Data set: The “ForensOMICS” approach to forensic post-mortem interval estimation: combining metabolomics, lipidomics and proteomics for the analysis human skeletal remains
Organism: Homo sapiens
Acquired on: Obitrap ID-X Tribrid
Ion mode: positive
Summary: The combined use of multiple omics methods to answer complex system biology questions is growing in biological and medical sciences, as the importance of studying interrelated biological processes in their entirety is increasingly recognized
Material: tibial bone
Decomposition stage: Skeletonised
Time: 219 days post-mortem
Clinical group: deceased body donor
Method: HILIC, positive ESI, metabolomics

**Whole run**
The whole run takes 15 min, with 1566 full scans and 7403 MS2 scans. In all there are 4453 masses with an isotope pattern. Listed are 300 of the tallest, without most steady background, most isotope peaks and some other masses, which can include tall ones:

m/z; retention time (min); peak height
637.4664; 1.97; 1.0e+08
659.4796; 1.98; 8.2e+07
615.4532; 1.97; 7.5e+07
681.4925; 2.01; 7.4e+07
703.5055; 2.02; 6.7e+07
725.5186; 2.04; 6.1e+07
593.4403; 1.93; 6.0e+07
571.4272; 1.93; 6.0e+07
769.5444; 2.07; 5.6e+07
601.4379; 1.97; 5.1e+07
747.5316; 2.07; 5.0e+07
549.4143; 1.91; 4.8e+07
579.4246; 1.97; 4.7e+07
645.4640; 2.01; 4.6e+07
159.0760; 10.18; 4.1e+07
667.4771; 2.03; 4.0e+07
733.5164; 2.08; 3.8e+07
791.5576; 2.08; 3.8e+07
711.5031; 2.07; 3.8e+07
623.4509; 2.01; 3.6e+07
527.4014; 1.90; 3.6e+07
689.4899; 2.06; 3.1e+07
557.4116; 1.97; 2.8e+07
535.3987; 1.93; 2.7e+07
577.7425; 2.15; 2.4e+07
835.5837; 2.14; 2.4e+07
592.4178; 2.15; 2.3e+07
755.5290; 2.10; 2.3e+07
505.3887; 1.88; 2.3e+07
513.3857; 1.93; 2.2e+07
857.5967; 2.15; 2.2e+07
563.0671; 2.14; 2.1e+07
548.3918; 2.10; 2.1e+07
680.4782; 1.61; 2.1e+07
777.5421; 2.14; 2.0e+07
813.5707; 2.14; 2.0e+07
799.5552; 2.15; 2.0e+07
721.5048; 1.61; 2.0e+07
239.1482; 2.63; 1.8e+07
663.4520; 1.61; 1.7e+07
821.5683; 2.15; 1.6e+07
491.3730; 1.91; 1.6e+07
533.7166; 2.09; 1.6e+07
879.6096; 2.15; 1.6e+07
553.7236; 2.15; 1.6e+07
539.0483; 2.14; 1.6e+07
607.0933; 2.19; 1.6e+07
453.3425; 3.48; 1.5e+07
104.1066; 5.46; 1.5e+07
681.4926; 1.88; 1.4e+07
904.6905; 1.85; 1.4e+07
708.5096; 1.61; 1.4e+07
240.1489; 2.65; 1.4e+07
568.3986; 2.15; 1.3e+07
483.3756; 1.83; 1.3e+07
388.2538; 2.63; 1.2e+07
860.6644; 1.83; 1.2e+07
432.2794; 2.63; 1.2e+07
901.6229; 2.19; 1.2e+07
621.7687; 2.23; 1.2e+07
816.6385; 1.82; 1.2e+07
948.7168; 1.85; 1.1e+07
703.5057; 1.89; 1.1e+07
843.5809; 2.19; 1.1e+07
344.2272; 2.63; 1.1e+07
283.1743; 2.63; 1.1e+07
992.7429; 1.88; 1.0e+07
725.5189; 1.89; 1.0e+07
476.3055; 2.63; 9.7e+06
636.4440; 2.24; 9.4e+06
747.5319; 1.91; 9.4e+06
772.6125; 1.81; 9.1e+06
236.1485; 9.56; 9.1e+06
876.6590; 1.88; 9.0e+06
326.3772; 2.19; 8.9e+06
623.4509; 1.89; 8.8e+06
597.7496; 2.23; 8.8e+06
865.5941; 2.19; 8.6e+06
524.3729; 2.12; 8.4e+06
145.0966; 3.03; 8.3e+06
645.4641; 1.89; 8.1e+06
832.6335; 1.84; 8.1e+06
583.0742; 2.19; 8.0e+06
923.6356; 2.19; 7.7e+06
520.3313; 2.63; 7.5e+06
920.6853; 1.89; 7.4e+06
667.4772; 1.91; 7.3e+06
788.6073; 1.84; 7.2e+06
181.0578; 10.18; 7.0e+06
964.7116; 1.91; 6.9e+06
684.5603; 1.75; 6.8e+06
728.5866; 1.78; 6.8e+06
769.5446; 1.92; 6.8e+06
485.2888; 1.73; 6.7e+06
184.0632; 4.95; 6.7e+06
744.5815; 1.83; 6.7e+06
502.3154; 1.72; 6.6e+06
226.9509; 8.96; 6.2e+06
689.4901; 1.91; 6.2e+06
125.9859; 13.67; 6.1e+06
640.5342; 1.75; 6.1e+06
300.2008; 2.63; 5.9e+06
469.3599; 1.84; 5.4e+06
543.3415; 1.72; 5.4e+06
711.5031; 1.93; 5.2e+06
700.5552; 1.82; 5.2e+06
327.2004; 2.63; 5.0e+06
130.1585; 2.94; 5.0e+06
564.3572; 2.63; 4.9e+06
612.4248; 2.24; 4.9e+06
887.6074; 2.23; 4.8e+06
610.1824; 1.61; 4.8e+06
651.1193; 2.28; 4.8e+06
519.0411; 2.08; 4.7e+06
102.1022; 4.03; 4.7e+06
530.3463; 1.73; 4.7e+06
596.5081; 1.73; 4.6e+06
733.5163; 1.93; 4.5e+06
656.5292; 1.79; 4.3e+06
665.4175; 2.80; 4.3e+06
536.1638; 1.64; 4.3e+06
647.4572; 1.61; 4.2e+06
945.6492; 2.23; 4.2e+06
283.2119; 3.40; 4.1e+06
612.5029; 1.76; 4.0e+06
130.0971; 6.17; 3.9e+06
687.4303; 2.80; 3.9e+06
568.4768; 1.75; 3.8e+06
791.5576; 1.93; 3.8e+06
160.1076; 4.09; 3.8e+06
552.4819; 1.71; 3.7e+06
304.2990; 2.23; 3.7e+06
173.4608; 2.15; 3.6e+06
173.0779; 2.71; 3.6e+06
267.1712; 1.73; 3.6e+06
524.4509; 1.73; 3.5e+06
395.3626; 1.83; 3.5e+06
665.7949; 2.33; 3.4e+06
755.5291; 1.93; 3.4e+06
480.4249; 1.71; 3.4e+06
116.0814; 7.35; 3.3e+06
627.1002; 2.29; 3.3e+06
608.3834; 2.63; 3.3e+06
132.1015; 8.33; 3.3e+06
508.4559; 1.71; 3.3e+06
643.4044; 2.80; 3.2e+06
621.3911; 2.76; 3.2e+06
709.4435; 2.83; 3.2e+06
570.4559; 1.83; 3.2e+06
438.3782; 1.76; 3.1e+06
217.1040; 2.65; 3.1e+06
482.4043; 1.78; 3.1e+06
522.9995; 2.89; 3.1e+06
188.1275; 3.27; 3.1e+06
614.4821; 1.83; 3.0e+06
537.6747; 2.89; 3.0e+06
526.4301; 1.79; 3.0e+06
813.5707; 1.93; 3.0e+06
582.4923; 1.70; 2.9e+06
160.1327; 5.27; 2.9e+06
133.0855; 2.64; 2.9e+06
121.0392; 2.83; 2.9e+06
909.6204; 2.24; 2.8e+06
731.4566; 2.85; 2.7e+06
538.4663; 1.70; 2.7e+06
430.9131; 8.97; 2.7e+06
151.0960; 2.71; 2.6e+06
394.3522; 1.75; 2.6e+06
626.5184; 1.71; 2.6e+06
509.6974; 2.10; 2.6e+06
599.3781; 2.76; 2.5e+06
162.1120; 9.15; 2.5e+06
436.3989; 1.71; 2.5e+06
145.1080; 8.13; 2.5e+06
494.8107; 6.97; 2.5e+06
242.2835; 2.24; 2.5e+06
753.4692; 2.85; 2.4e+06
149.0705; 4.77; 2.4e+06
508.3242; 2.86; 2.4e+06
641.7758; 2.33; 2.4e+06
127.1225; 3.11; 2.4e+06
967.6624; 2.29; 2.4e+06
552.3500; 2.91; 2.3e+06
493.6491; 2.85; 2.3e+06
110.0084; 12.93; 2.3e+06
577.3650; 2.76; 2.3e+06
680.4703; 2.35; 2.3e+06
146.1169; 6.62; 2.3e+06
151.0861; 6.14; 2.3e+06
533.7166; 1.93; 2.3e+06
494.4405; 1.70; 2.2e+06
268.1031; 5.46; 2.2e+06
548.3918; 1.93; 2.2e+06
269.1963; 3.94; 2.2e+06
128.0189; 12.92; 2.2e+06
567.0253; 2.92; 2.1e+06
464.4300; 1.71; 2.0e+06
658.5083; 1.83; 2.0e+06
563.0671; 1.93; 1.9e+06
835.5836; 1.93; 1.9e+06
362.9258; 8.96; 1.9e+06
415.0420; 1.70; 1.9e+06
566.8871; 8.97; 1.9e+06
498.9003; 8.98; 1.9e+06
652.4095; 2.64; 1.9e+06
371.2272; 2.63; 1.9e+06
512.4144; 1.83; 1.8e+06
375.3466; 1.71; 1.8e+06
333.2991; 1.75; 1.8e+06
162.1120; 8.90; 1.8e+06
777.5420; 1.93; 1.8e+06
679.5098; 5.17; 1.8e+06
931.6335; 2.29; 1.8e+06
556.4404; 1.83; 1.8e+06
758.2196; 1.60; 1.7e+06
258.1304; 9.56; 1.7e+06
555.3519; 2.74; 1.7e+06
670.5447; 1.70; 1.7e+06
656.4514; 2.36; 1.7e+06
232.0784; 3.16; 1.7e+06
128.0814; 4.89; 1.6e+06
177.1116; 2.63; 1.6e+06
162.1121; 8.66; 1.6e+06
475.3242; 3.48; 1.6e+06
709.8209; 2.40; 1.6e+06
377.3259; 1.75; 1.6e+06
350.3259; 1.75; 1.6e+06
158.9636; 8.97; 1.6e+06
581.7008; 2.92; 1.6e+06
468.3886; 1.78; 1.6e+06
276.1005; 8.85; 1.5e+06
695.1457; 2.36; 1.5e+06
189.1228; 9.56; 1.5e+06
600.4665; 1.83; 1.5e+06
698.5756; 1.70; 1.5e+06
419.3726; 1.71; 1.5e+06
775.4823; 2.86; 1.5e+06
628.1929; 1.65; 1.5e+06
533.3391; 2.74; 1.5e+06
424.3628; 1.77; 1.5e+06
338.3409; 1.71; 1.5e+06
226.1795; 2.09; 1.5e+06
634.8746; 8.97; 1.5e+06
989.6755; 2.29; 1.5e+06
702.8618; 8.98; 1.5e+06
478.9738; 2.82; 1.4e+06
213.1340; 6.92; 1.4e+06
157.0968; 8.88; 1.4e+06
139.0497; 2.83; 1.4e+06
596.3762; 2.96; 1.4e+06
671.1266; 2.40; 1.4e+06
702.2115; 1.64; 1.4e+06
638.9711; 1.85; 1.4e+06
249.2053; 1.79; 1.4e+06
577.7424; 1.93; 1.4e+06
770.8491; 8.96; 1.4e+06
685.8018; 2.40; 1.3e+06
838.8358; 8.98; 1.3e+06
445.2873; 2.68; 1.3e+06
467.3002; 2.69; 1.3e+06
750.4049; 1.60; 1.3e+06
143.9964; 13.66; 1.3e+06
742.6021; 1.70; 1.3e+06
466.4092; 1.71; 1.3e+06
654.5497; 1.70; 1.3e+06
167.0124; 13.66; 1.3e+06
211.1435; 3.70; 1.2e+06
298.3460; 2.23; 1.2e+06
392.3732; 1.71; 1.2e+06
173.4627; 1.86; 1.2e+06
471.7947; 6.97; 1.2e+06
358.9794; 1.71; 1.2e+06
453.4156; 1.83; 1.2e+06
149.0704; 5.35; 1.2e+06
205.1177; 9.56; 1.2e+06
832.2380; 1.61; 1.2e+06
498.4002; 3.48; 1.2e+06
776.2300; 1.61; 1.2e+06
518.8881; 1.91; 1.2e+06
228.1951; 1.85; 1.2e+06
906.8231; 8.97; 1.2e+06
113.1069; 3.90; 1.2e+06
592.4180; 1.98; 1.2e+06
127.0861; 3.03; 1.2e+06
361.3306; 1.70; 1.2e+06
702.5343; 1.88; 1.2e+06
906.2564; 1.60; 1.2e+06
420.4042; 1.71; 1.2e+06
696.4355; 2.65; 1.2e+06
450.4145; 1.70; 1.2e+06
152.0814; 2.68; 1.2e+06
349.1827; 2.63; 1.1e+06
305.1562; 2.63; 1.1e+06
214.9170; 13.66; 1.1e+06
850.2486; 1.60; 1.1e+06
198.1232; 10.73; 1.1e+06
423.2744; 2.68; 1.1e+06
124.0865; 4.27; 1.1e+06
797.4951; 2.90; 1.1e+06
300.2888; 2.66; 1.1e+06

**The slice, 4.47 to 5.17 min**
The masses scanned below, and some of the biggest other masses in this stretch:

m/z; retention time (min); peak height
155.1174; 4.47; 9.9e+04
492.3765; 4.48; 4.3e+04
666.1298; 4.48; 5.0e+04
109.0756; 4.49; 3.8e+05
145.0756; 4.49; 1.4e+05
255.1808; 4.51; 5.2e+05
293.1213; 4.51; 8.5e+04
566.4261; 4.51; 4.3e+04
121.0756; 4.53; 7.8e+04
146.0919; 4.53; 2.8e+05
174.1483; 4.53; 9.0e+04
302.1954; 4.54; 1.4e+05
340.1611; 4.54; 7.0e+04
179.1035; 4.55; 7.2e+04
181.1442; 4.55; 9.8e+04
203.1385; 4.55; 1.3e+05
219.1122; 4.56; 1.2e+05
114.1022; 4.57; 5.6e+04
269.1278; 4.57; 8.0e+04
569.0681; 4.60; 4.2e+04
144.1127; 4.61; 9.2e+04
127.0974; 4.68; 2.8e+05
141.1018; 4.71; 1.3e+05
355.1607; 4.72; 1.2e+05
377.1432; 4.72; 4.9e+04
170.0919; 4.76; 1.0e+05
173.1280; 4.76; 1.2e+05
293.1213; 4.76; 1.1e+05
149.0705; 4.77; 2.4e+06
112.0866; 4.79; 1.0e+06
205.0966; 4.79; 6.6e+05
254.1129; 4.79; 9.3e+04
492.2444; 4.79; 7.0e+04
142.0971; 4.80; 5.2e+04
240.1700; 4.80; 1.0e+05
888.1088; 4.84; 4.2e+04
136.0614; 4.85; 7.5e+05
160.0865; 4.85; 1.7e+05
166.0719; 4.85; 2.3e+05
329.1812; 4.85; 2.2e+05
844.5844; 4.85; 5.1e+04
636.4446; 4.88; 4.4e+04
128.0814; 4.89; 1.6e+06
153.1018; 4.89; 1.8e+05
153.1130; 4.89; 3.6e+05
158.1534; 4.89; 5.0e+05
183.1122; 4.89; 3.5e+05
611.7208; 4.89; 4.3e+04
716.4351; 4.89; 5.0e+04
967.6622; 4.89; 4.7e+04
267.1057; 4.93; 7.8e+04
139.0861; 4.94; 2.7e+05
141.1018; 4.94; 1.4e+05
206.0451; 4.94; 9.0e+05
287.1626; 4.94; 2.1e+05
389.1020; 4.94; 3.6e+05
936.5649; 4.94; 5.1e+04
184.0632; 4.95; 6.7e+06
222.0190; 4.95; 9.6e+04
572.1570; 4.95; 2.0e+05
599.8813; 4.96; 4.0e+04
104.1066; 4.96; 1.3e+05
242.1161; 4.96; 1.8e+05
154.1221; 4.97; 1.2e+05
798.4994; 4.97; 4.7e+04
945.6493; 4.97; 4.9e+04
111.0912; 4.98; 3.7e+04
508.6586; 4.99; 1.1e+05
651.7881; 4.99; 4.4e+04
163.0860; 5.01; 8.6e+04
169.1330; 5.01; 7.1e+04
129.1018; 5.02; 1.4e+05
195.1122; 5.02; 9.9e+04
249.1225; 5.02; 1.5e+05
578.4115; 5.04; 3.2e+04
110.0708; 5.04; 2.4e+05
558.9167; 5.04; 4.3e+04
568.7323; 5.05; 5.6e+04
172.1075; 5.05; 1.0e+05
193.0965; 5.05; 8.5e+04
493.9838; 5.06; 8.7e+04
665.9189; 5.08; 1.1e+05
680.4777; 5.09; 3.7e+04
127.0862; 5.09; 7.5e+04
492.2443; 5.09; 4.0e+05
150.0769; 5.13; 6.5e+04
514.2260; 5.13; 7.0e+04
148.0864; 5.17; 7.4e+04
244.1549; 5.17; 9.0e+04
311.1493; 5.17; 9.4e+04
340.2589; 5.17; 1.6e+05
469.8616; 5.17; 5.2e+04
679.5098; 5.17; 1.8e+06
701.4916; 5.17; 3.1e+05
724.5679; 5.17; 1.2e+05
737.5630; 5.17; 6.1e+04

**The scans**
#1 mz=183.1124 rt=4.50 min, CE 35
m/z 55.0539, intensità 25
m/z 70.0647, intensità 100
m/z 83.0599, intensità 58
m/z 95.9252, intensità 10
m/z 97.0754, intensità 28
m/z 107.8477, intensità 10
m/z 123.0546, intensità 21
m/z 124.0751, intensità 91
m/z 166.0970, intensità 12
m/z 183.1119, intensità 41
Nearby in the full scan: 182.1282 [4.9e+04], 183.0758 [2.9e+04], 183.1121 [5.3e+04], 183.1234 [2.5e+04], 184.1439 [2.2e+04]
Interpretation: Best ion formula, uncertain: C9H15N2O2+. The spectrum may be mixed.
Assigned peaks: 55.0539 C4H7+ (loss of C5H8N2O2) | 70.0647 C4H8N+ (loss of C5H7NO2) | 83.0599 C4H7N2+ (loss of C5H8O2) | 97.0754 C5H9N2+ (loss of C4H6O2) | 123.0546 C6H7N2O+ (loss of C3H8O) | 124.0751 C7H10NO+ (loss of C2H5NO) | 183.1119 C9H15N2O2+ (precursor)

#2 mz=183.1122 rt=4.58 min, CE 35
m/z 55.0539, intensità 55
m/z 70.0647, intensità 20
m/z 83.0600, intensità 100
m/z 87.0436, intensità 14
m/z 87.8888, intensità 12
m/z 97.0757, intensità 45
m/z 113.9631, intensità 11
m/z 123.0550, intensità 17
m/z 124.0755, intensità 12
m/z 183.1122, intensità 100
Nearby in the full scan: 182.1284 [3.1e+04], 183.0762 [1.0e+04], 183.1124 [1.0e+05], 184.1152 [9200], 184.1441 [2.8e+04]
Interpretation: C9H15N2O2+; most likely C9H14N2O2 as [M+H]+. No structure assigned.
Assigned peaks: 55.0539 C4H7+ (loss of C5H8N2O2) | 70.0647 C4H8N+ (loss of C5H7NO2) | 83.0600 C4H7N2+ (loss of C5H8O2) | 87.0436 C4H7O2+ (loss of C5H8N2) | 97.0757 C5H9N2+ (loss of C4H6O2) | 123.0550 C6H7N2O+ (loss of C3H8O) | 124.0755 C7H10NO+ (loss of C2H5NO) | 183.1122 C9H15N2O2+ (precursor)

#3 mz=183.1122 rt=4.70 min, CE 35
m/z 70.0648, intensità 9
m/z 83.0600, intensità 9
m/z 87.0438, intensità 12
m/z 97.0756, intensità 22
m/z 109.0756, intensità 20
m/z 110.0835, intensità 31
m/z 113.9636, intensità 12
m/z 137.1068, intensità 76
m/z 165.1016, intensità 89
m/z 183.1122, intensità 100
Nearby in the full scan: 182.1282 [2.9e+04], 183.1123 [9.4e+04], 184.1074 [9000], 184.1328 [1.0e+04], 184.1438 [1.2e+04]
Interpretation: C9H15N2O2+; most likely C9H14N2O2 as [M+H]+. No structure assigned.
Assigned peaks: 70.0648 C4H8N+ (loss of C5H7NO2) | 83.0600 C4H7N2+ (loss of C5H8O2) | 87.0438 C4H7O2+ (loss of C5H8N2) | 97.0756 C5H9N2+ (loss of C4H6O2) | 109.0756 C6H9N2+ (loss of C3H6O2) | 137.1068 C8H13N2+ (loss of CH2O2) | 165.1016 C9H13N2O+ (loss of H2O) | 183.1122 C9H15N2O2+ (precursor)

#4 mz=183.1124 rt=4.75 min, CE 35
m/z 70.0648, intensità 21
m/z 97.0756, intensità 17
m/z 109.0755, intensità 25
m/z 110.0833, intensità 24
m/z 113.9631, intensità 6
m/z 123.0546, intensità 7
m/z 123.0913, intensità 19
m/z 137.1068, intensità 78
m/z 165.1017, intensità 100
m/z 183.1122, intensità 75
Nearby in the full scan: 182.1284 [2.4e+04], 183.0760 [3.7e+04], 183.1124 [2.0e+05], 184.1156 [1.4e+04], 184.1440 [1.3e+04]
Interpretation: C9H15N2O2+; most likely C9H14N2O2 as [M+H]+. No structure assigned.
Assigned peaks: 70.0648 C4H8N+ (loss of C5H7NO2) | 97.0756 C5H9N2+ (loss of C4H6O2) | 109.0755 C6H9N2+ (loss of C3H6O2) | 123.0546 C6H7N2O+ (loss of C3H8O) | 123.0913 C7H11N2+ (loss of C2H4O2) | 137.1068 C8H13N2+ (loss of CH2O2) | 165.1017 C9H13N2O+ (loss of H2O) | 183.1122 C9H15N2O2+ (precursor)

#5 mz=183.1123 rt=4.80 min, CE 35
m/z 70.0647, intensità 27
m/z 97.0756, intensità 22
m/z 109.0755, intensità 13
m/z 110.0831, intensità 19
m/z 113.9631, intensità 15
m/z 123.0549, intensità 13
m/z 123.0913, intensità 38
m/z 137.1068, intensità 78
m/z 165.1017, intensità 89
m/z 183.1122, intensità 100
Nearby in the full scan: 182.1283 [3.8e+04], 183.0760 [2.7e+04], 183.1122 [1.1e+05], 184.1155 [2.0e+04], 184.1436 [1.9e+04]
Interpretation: C9H15N2O2+; most likely C9H14N2O2 as [M+H]+. No structure assigned.
Assigned peaks: 70.0647 C4H8N+ (loss of C5H7NO2) | 97.0756 C5H9N2+ (loss of C4H6O2) | 109.0755 C6H9N2+ (loss of C3H6O2) | 123.0549 C6H7N2O+ (loss of C3H8O) | 123.0913 C7H11N2+ (loss of C2H4O2) | 137.1068 C8H13N2+ (loss of CH2O2) | 165.1017 C9H13N2O+ (loss of H2O) | 183.1122 C9H15N2O2+ (precursor)

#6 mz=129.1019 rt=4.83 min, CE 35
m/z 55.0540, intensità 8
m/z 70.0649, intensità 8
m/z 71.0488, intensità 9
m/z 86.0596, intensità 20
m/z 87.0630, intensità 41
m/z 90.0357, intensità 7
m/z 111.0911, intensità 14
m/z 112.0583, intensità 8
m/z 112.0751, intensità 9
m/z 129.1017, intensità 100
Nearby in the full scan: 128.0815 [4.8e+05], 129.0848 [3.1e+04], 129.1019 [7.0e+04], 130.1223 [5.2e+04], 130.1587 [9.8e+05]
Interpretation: C6H13N2O+; most likely C6H12N2O as [M+H]+. No structure assigned.
Assigned peaks: 55.0540 C4H7+ (loss of C2H6N2O) | 70.0649 C4H8N+ (loss of C2H5NO) | 71.0488 C4H7O+ (loss of C2H6N2) | 86.0596 C4H8NO+ (loss of C2H5N) | 111.0911 C6H11N2+ (loss of H2O) | 112.0751 C6H10NO+ (loss of NH3) | 129.1017 C6H13N2O+ (precursor)

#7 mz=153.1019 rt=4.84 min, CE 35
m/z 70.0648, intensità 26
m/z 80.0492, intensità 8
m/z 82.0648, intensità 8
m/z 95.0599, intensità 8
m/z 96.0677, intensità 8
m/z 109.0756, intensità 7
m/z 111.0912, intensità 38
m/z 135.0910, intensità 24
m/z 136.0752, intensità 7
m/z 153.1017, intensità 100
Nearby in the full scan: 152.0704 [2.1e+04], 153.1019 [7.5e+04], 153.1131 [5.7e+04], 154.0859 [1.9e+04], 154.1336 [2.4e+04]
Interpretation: C8H13N2O+; most likely C8H12N2O as [M+H]+. No structure assigned.
Assigned peaks: 70.0648 C4H8N+ (loss of C4H5NO) | 80.0492 C5H6N+ (loss of C3H7NO) | 82.0648 C5H8N+ (loss of C3H5NO) | 95.0599 C5H7N2+ (loss of C3H6O) | 109.0756 C6H9N2+ (loss of C2H4O) | 111.0912 C6H11N2+ (loss of C2H2O) | 135.0910 C8H11N2+ (loss of H2O) | 136.0752 C8H10NO+ (loss of NH3) | 153.1017 C8H13N2O+ (precursor)

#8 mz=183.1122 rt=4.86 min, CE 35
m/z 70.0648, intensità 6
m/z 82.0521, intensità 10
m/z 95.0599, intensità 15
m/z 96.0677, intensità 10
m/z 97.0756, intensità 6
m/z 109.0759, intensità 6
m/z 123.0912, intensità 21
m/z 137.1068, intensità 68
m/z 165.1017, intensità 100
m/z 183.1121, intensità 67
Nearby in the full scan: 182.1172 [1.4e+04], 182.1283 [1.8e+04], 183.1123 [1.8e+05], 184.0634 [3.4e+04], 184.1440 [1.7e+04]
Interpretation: C9H15N2O2+; most likely C9H14N2O2 as [M+H]+. No structure assigned.
Ranked candidates for C9H14N2O2 [M+H]+: 6-(1H-imidazol-5-yl)hexanoic acid, O=C(O)CCCCCc1cnc[nH]1: 17% | other: 83%
Assigned peaks: 70.0648 C4H8N+ (loss of C5H7NO2) | 95.0599 C5H7N2+ (loss of C4H8O2) | 97.0756 C5H9N2+ (loss of C4H6O2) | 109.0759 C6H9N2+ (loss of C3H6O2) | 123.0912 C7H11N2+ (loss of C2H4O2) | 137.1068 C8H13N2+ (loss of CH2O2) | 165.1017 C9H13N2O+ (loss of H2O) | 183.1121 C9H15N2O2+ (precursor)

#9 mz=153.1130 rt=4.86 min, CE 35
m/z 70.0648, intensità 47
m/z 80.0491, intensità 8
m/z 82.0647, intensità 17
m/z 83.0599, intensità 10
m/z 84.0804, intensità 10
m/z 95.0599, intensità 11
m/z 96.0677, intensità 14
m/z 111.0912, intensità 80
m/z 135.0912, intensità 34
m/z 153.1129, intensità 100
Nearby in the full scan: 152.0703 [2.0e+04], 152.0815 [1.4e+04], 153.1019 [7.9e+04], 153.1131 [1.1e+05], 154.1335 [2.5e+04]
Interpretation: C7H13N4+; most likely C7H12N4 as [M+H]+. No structure assigned.
Assigned peaks: 70.0648 C4H8N+ (loss of C3H5N3) | 80.0491 C5H6N+ (loss of C2H7N3) | 82.0647 C5H8N+ (loss of C2H5N3) | 83.0599 C4H7N2+ (loss of C3H6N2) | 84.0804 C5H10N+ (loss of C2H3N3) | 95.0599 C5H7N2+ (loss of C2H6N2) | 111.0912 C6H11N2+ (loss of CH2N2) | 153.1129 C7H13N4+ (precursor)

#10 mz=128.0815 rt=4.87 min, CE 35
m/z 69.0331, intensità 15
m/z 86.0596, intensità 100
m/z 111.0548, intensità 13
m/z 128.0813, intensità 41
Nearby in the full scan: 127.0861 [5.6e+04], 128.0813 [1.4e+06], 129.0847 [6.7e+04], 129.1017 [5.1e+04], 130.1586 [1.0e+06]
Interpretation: Ion formula C5H10N3O+; adduct and structure open.
Ranked candidates: 4-guanidinobutanoic acid, NC(N)=NCCCC(=O)O as [M+H-H2O]+: 7% | NC1=NCCCC(=O)N1 as [M+H]+ (in silico): 4% | other: 89%
Assigned peaks: 69.0331 C4H5O+ (loss of CH5N3) | 86.0596 C4H8NO+ (loss of CH2N2) | 111.0548 C5H7N2O+ (loss of NH3) | 128.0813 C5H10N3O+ (precursor)

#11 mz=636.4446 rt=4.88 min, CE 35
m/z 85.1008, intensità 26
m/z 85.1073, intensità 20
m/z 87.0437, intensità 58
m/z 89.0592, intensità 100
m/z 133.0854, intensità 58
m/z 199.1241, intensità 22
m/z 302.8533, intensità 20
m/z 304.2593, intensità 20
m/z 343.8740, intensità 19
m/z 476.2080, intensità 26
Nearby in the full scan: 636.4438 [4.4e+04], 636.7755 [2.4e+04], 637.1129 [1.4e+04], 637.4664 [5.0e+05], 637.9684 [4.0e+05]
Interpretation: No confident formula. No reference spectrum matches.

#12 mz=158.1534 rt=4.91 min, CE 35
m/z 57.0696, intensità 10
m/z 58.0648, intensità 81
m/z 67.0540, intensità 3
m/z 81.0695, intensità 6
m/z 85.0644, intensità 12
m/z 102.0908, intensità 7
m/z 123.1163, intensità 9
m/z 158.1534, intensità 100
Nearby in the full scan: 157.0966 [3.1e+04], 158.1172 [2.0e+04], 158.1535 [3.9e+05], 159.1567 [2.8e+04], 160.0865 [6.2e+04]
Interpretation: Likely 2,2,6,6-Tetramethyl-4-piperidinol, CC1(C)CC(O)CC(C)(C)N1 (C9H19NO, [M+H]+).
Ranked candidates for C9H19NO [M+H]+: 2,2,6,6-Tetramethyl-4-piperidinol, CC1(C)CC(O)CC(C)(C)N1: 76% | other: 24%
Assigned peaks: 57.0696 C4H9+ (loss of C5H11NO) | 58.0648 C3H8N+ (loss of C6H12O) | 67.0540 C5H7+ | 81.0695 C6H9+ | 85.0644 C5H9O+ (loss of C4H11N) | 102.0908 C5H12NO+ (loss of C4H8) | 123.1163 C9H15+ (loss of H2O + NH3) | 158.1534 C9H20NO+ (precursor)

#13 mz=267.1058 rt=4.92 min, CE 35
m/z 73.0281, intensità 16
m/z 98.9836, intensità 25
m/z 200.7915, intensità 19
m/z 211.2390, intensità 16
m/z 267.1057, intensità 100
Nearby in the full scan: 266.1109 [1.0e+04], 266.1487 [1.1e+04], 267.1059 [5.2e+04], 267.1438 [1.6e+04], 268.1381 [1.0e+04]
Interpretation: C9H16N4NaO4+; most likely C9H16N4O4 as [M+Na]+. No structure assigned. Another ion of the same compound would help confirm this.
Assigned peaks: 73.0281 C3H5O2+ (loss of C6H11N4NaO2) | 267.1057 C9H16N4NaO4+ (precursor)

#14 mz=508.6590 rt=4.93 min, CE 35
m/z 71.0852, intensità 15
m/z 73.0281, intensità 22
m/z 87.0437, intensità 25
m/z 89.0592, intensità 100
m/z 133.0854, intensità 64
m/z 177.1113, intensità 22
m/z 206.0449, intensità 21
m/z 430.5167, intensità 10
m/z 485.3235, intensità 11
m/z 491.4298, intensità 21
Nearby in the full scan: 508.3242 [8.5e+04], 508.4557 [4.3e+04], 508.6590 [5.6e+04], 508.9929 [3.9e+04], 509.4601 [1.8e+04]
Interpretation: No confident formula. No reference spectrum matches. The spectrum may be mixed.

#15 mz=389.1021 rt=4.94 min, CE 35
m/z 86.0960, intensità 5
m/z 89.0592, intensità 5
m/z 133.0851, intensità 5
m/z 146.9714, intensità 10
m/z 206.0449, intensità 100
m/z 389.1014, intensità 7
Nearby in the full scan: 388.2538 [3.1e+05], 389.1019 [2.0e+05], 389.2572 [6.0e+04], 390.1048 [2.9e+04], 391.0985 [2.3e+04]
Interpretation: Likely choline sulfate, C[N+](C)(C)CCOS(=O)(=O)[O-] (C5H13NO4S, [2M+Na]+). Class: Organic sulfuric acids and derivatives. Another ion of the same compound would help confirm this.
Assigned peaks: 86.0960 C5H12N+ | 89.0592 C4H9O2+ | 133.0851 C6H13O3+ | 206.0449 C5H13NNaO4S+ (loss of C5H13NO4S) | 389.1014 C10H26N2NaO8S2+ (precursor)

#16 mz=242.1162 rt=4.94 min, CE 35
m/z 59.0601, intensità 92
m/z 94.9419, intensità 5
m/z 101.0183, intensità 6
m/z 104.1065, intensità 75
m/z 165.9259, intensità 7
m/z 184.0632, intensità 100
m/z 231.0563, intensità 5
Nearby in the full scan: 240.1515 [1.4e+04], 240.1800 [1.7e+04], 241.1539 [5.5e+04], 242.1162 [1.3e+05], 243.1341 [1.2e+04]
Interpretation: No confident formula. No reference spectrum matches.

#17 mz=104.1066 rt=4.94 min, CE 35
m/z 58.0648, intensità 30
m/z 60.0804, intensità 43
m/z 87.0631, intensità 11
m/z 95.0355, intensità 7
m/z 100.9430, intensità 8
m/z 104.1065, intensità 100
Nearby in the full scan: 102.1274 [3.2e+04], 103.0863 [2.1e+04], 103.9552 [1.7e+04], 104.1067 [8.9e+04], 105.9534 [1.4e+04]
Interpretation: Ion formula C5H14NO+; adduct and structure open. Class: Organonitrogen compounds. Possibly formed in the source.
Assigned peaks: 58.0648 C3H8N+ (loss of C2H6O) | 60.0804 C3H10N+ (loss of C2H4O) | 104.1065 C5H14NO+ (precursor)

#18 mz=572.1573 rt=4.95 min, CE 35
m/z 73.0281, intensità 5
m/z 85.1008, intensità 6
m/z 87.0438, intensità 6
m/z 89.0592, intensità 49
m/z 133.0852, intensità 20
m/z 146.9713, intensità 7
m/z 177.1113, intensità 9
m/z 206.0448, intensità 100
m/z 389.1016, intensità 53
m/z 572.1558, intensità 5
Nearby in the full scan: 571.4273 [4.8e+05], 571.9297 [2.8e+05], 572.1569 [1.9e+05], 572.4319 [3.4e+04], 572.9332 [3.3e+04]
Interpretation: No confident formula. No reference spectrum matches. The spectrum may be mixed.

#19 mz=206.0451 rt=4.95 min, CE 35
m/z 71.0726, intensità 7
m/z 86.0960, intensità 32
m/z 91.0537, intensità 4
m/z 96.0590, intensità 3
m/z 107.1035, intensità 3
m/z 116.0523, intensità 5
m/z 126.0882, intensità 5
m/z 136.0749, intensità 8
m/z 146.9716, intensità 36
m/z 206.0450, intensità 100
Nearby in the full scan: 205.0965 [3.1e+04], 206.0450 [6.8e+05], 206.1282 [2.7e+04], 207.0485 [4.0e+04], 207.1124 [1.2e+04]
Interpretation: Comes out with scan 15, and the two masses fit one molecule, C5H13NO4S, as [2M+Na]+ there and [M+Na]+ here. Likely choline sulfate, C[N+](C)(C)CCOS(=O)(=O)[O-] (C5H13NO4S, [M+Na]+). Class: Organic sulfuric acids and derivatives.
Ranked candidates for C5H13NO4S [M+Na]+: choline sulfate, C[N+](C)(C)CCOS(=O)(=O)[O-]: 76% | other: 24%
Assigned peaks: 86.0960 C5H12N+ (loss of HNaO4S) | 126.0882 C5H13NNaO+ from *OCC[N+](C)(C)C | 146.9716 C2H4NaO4S+ (loss of C3H9N) | 206.0450 C5H13NNaO4S+ (precursor)

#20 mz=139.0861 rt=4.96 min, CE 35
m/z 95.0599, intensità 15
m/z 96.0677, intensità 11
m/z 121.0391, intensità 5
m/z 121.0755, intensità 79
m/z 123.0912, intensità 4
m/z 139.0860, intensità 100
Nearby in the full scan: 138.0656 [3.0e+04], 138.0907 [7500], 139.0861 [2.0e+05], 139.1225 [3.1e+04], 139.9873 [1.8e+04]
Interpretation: C7H11N2O+; most likely C7H10N2O as [M+H]+. No structure assigned.
Assigned peaks: 95.0599 C5H7N2+ (loss of C2H4O) | 121.0755 C7H9N2+ (loss of H2O) | 139.0860 C7H11N2O+ (precursor)

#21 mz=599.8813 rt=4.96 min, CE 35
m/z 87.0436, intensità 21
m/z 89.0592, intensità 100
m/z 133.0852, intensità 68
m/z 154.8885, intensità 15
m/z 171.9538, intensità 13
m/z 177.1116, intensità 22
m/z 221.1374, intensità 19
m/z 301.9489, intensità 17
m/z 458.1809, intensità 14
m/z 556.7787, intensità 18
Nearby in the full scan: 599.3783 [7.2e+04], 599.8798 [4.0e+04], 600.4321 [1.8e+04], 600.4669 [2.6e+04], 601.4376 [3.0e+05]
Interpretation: No confident formula. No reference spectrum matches. The spectrum may be mixed.

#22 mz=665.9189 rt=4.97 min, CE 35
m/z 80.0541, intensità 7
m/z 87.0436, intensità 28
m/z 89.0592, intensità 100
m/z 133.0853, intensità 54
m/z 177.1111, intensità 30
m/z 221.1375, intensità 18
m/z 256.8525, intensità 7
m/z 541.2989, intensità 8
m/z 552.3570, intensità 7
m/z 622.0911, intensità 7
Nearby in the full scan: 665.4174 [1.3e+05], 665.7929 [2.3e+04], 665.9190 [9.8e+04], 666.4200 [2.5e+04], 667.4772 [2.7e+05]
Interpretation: No confident formula. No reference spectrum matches. The spectrum may be mixed.

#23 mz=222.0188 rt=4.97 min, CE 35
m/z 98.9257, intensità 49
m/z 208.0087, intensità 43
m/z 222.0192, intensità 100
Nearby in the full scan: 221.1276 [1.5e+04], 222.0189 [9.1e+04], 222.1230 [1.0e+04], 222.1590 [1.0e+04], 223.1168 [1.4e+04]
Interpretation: Elutes with scan 15, and the two masses fit one molecule, C5H13NO4S, as [2M+Na]+ there and [M+K]+ here. That would make the ion C5H13KNO4S+.

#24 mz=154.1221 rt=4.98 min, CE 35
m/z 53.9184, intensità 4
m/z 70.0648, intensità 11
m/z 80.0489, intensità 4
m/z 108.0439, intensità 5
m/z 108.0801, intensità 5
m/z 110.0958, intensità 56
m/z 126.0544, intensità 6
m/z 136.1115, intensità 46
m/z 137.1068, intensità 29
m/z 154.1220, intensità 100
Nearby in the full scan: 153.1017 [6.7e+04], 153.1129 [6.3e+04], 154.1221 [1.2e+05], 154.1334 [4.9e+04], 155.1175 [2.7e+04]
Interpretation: C9H16NO+; most likely C9H15NO as [M+H]+. No structure assigned.
Ranked candidates for C9H15NO [M+H]+: 2-pyrrolidin-1-ylcyclopentan-1-one, O=C1CCCC1N1CCCC1: 21% | other: 79%
Assigned peaks: 70.0648 C4H8N+ (loss of C5H8O) | 80.0489 C5H6N+ (loss of C4H10O) | 108.0801 C7H10N+ (loss of C2H6O) | 110.0958 C7H12N+ (loss of C2H4O) | 136.1115 C9H14N+ (loss of H2O) | 154.1220 C9H16NO+ (precursor)

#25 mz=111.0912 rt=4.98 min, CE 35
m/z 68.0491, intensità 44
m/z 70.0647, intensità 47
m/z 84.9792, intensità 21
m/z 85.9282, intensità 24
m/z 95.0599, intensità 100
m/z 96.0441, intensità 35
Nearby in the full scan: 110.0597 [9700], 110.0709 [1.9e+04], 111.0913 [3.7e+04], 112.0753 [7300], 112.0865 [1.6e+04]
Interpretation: Ion formula C6H11N2+; adduct and structure open.
Assigned peaks: 68.0491 C4H6N+ (loss of C2H5N) | 70.0647 C4H8N+ (loss of C2H3N) | 95.0599 C5H7N2+ (loss of CH4)

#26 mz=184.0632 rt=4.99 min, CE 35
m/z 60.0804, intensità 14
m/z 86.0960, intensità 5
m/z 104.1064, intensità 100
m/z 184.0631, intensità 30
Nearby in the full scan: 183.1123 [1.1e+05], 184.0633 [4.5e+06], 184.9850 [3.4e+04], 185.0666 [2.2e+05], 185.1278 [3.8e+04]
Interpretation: Comes out with scan 15, and together they fit one molecule, C5H13NO4S, as [2M+Na]+ there and [M+H]+ here. That would make the ion C5H14NO4S+.
Assigned peaks: 60.0804 C3H10N+ (loss of C2H4O4S) | 86.0960 C5H12N+ (loss of H2O4S) | 104.1064 C5H14NO+ (loss of SO3) | 184.0631 C5H14NO4S+ (precursor)

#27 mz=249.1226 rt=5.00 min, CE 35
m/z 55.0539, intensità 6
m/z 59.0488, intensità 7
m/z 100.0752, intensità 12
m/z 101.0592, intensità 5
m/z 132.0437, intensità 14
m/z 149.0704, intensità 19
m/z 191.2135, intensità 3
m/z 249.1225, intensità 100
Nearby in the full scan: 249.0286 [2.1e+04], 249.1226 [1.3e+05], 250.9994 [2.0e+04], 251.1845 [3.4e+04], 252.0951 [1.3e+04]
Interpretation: C13H17N2O3+; most likely C13H16N2O3 as [M+H]+. No structure assigned.
Assigned peaks: 55.0539 C4H7+ (loss of C9H10N2O3) | 59.0488 C3H7O+ (loss of C10H10N2O2) | 100.0752 C5H10NO+ (loss of C8H7NO2) | 101.0592 C5H9O2+ (loss of C8H8N2O) | 132.0437 C8H6NO+ (loss of C5H11NO2) | 149.0704 C8H9N2O+ (loss of C5H8O2) | 249.1225 C13H17N2O3+ (precursor)

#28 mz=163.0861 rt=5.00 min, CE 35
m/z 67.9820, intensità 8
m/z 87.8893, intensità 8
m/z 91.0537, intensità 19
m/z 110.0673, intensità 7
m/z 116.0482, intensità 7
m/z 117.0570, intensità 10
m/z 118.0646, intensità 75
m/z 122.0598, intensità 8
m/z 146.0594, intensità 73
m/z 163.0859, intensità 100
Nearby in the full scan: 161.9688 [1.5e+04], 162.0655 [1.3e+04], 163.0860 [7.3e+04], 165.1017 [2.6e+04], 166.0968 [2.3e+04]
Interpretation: Ion formula C9H11N2O+; adduct and structure open.
Assigned peaks: 91.0537 C7H7+ (loss of C2H4N2O) | 116.0482 C8H6N+ (loss of CH5NO) | 117.0570 C8H7N+• | 118.0646 C8H8N+ (loss of CH3NO) | 122.0598 C7H8NO+ (loss of C2H3N) | 146.0594 C9H8NO+ (loss of NH3) | 163.0859 C9H11N2O+ (precursor)

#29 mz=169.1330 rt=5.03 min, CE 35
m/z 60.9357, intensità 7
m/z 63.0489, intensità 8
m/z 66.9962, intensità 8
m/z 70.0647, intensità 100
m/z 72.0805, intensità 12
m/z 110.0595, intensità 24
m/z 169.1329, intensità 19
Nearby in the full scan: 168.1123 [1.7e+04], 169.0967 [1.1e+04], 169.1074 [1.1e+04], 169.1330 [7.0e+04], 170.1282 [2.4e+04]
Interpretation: C9H17N2O+; most likely C9H16N2O as [M+H]+. No structure assigned. Class: Carboxylic acids and derivatives.
Assigned peaks: 70.0647 C4H8N+ (loss of C5H9NO) | 72.0805 C4H10N+ (loss of C5H7NO) | 110.0595 C6H8NO+ (loss of C3H9N) | 169.1329 C9H17N2O+ (precursor)

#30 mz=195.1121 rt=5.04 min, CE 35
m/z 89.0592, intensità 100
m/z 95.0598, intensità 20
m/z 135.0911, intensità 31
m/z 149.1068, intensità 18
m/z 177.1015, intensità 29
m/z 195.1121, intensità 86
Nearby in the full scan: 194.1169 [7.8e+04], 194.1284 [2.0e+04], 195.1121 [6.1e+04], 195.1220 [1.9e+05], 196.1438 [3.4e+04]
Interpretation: Ion formula C10H15N2O2+; adduct and structure open.
Assigned peaks: 95.0598 C5H7N2+ (loss of C5H8O2) | 135.0911 C8H11N2+ (loss of C2H4O2) | 149.1068 C9H13N2+ (loss of CH2O2) | 177.1015 C10H13N2O+ (loss of H2O) | 195.1121 C10H15N2O2+ (precursor)

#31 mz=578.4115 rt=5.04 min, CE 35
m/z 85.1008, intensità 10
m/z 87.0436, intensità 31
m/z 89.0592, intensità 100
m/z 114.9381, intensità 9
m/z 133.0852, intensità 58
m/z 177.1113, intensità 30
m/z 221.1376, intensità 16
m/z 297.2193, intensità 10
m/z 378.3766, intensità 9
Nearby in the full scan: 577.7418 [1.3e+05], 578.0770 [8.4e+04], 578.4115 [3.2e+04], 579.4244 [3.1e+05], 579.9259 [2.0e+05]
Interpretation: No confident formula. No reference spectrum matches. The spectrum may be mixed.

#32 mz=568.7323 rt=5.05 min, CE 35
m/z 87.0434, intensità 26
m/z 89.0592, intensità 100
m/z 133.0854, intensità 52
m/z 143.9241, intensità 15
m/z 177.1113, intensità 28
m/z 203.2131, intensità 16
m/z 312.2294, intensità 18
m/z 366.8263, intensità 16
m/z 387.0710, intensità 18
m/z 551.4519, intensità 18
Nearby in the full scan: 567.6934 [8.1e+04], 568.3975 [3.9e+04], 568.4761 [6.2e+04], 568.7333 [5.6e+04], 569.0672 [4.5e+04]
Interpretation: No confident formula. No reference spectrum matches. The spectrum may be mixed.

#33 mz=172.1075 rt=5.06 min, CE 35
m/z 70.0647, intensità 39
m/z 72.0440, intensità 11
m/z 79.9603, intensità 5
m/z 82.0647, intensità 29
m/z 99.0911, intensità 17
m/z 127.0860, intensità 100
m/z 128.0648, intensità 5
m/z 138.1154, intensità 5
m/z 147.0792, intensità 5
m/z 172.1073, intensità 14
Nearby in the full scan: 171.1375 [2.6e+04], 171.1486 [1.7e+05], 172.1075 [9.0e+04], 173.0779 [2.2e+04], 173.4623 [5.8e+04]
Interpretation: C7H14N3O2+; most likely C7H13N3O2 as [M+H]+. No structure assigned. Class: Carboxylic acids and derivatives.
Ranked candidates: 1-(2-amino-2-oxoethyl)pyrrolidine-2-carboxamide, NC(=O)CN1CCCC1C(N)=O as [M+H]+: 32% | Cyclo-prolylglycine, O=C1NCC(=O)N2CCCC12 as [M+NH4]+: 18% | other: 50%
Assigned peaks: 70.0647 C4H8N+ (loss of C3H6N2O2) | 72.0440 C3H6NO+ (loss of C4H8N2O) | 82.0647 C5H8N+ (loss of C2H6N2O2) | 99.0911 C5H11N2+ (loss of C2H3NO2) | 127.0860 C6H11N2O+ (loss of CH3NO) | 172.1073 C7H14N3O2+ (precursor)

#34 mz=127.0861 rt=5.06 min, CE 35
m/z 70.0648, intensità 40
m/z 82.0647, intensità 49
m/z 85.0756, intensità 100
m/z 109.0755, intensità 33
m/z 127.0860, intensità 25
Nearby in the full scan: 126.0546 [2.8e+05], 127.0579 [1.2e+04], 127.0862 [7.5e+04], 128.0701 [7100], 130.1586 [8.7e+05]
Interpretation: Ion formula C6H11N2O+; adduct and structure open. Possibly formed in the source.
Assigned peaks: 70.0648 C4H8N+ (loss of C2H3NO) | 82.0647 C5H8N+ (loss of CH3NO) | 85.0756 C4H9N2+ (loss of C2H2O) | 109.0755 C6H9N2+ (loss of H2O) | 127.0860 C6H11N2O+ (precursor)

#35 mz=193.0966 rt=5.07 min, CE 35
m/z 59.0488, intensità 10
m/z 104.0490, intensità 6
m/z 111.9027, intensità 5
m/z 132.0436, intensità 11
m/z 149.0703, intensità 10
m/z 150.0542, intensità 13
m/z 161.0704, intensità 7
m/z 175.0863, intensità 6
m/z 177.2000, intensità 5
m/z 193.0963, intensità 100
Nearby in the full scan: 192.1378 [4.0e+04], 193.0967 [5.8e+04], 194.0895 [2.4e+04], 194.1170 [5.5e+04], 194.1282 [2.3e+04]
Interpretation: Ion formula C10H13N2O2+; adduct and structure open.
Assigned peaks: 59.0488 C3H7O+ (loss of C7H6N2O) | 104.0490 C7H6N+ (loss of C3H7NO2) | 132.0436 C8H6NO+ (loss of C2H7NO) | 149.0703 C8H9N2O+ (loss of C2H4O) | 150.0542 C8H8NO2+ (loss of C2H5N) | 161.0704 C9H9N2O+ (loss of CH4O) | 175.0863 C10H11N2O+ (loss of H2O) | 193.0963 C10H13N2O2+ (precursor)

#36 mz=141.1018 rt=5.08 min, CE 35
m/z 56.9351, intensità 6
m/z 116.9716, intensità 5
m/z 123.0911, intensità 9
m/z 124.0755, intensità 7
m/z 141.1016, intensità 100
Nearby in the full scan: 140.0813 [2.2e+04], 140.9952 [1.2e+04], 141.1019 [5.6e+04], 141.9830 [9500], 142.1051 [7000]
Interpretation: Ion formula C7H13N2O+; adduct and structure open.
Ranked candidates for C7H12N2O [M+H]+: CC12CCC(=O)N1CCN2: 7% | 3-amino-5,6,7,7a-tetrahydro-1H-pyrrolizin-1-ol, NC1=CC(O)C2CCCN12: 5% | norloline, NC1C2CN3CCC(O2)C13: 3% | other: 85%
Assigned peaks: 123.0911 C7H11N2+ (loss of H2O) | 124.0755 C7H10NO+ (loss of NH3) | 141.1016 C7H13N2O+ (precursor)

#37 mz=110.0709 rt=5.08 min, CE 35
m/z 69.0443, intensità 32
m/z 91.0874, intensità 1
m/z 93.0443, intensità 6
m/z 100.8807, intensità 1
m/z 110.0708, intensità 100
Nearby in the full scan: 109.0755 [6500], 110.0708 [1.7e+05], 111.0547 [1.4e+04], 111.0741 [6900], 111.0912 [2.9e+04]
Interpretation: Ion formula C5H8N3+; adduct and structure open.
Assigned peaks: 69.0443 C3H5N2+ (loss of C2H3N) | 93.0443 C5H5N2+ (loss of NH3) | 110.0708 C5H8N3+ (precursor)

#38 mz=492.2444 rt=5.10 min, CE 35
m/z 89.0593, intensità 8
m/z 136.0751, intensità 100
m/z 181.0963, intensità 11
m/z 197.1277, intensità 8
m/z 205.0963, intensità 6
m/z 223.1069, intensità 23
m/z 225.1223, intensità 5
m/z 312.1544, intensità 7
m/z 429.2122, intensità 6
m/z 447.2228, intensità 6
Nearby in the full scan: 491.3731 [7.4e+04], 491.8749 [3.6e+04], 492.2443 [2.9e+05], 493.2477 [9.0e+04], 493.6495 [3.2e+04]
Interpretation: C23H34N5O7+; most likely C23H33N5O7 as [M+H]+. No structure assigned. Class: Polypeptides.
Ranked candidates for C23H33N5O7 [M+H]+: CC(C)CC(NC(=O)C1CCC(=O)N1)C(=O)NC(CO)C(=O)NC(Cc1ccc(O)cc1)C(N)=O (in silico): 14% | other: 86%
Assigned peaks: 89.0593 C4H9O2+ | 136.0751 C8H10NO+ | 181.0963 C9H13N2O2+ | 197.1277 C10H17N2O2+ | 205.0963 C11H13N2O2+ | 223.1069 C11H15N2O3+ | 225.1223 C11H17N2O3+ | 312.1544 C14H22N3O5+ (loss of C9H12N2O2) | 429.2122 C22H29N4O5+ (loss of CH5NO2) | 447.2228 C22H31N4O6+ (loss of CH3NO)

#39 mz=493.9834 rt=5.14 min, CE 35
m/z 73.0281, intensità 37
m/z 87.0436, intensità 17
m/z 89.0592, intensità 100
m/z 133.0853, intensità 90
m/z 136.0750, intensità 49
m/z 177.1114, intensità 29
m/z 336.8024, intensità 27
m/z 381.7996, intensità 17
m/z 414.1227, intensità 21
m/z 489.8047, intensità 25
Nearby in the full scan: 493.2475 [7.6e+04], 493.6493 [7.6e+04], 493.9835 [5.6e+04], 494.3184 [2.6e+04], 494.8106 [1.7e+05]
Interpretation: No confident formula. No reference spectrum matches. The spectrum may be mixed.

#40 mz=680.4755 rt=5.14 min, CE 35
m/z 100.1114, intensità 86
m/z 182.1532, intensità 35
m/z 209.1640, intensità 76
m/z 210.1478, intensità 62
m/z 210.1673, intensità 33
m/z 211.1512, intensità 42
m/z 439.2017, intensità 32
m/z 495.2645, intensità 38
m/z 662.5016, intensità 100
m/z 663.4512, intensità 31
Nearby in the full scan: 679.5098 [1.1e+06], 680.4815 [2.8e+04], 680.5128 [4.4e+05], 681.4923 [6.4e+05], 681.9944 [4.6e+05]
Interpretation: Best ion formula, uncertain: C42H67NO4P+. A better scan would help confirm this. The spectrum may be mixed.

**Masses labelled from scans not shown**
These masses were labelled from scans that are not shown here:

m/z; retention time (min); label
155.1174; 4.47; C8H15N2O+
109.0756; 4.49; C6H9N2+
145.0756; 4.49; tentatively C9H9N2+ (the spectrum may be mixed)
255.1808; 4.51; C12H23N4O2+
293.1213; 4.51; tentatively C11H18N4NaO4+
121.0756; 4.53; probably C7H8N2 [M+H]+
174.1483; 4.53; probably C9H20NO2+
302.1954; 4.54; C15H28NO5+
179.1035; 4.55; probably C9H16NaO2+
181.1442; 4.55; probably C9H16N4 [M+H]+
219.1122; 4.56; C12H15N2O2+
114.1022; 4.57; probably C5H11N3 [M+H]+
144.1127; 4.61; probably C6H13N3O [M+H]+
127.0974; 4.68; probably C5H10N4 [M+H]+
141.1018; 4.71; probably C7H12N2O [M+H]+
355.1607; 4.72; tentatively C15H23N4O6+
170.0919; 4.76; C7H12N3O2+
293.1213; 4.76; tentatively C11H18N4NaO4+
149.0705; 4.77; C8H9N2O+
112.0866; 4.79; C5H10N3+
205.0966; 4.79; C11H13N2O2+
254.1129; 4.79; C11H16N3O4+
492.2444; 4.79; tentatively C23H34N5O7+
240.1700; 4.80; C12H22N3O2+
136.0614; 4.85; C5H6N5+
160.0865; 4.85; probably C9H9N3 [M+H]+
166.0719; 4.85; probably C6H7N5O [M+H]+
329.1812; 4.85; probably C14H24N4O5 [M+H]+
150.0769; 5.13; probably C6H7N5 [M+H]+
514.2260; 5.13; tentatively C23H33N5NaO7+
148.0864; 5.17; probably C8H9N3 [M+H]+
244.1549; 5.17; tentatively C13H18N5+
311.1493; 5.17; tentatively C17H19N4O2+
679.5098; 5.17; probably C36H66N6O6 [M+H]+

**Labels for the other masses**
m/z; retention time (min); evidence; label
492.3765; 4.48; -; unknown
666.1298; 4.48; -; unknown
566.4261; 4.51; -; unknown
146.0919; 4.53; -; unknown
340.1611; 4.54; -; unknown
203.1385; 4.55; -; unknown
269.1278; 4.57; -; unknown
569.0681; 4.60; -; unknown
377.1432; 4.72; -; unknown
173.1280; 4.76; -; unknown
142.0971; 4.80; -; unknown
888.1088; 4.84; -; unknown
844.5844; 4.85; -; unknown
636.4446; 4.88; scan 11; unknown
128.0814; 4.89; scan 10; C5H10N3O+
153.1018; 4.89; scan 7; probably C8H12N2O [M+H]+
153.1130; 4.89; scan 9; probably C7H12N4 [M+H]+
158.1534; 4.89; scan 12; likely 2,2,6,6-Tetramethyl-4-piperidinol, C9H19NO [M+H]+, usually a lab contaminant
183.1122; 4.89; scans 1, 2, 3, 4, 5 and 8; probably C9H14N2O2 [M+H]+
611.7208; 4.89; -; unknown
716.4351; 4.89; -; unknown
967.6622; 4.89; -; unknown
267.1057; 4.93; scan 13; probably C9H16N4O4 [M+Na]+
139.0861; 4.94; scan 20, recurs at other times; probably C7H10N2O [M+H]+ (perhaps background, or a peak's tail)
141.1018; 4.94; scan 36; C7H13N2O+
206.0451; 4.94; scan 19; likely choline sulfate, C5H13NO4S [M+Na]+
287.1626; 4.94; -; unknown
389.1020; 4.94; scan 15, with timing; probably [2M+Na]+ of the molecule that gives 206.0451 (likely choline sulfate)
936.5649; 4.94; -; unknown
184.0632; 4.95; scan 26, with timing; probably [M+H]+ of the molecule that gives 206.0451 (likely choline sulfate)
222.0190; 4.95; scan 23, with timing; probably [M+K]+ of the molecule that gives 206.0451 (likely choline sulfate)
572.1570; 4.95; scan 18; unknown
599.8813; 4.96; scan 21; unknown
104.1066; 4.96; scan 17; C5H14NO+
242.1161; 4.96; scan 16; unknown
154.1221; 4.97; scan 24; probably C9H15NO [M+H]+
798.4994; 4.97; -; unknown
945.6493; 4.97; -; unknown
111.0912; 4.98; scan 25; C6H11N2+
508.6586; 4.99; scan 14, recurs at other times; unknown (perhaps background, or a peak's tail)
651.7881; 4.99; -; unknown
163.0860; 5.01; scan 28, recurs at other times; C9H11N2O+ (perhaps background, or a peak's tail)
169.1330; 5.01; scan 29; probably C9H16N2O [M+H]+
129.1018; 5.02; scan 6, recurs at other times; probably C6H12N2O [M+H]+ (perhaps background, or a peak's tail)
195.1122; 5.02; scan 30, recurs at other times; C10H15N2O2+ (perhaps background, or a peak's tail)
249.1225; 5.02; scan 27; probably C13H16N2O3 [M+H]+
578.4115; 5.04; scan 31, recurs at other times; unknown (perhaps background, or a peak's tail)
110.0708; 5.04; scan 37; C5H8N3+
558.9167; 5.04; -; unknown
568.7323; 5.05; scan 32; unknown
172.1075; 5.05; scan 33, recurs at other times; probably C7H13N3O2 [M+H]+ (perhaps background, or a peak's tail)
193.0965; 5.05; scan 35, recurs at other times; C10H13N2O2+ (perhaps background, or a peak's tail)
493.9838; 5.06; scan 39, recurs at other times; unknown (perhaps background, or a peak's tail)
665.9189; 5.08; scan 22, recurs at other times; unknown (perhaps background, or a peak's tail)
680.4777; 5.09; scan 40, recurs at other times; tentatively C42H67NO4P+ (the spectrum may be mixed) (perhaps background, or a peak's tail)
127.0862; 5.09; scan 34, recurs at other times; C6H11N2O+ (perhaps background, or a peak's tail)
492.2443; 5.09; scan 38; probably C23H33N5O7 [M+H]+
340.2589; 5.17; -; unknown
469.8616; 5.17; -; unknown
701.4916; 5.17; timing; probably [M+Na]+ of the molecule that gives 679.5098 (C36H66N6O6)
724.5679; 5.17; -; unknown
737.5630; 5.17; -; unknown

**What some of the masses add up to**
- At 4.94 min, 4 masses probably come from one molecule, likely choline sulfate (C5H13NO4S): 206.0451 [M+Na]+, 184.0632 [M+H]+, 222.0190 [M+K]+ and 389.1020 [2M+Na]+.
- At 5.17 min, 2 masses probably come from one molecule, C36H66N6O6: 679.5098 [M+H]+ and 701.4916 [M+Na]+.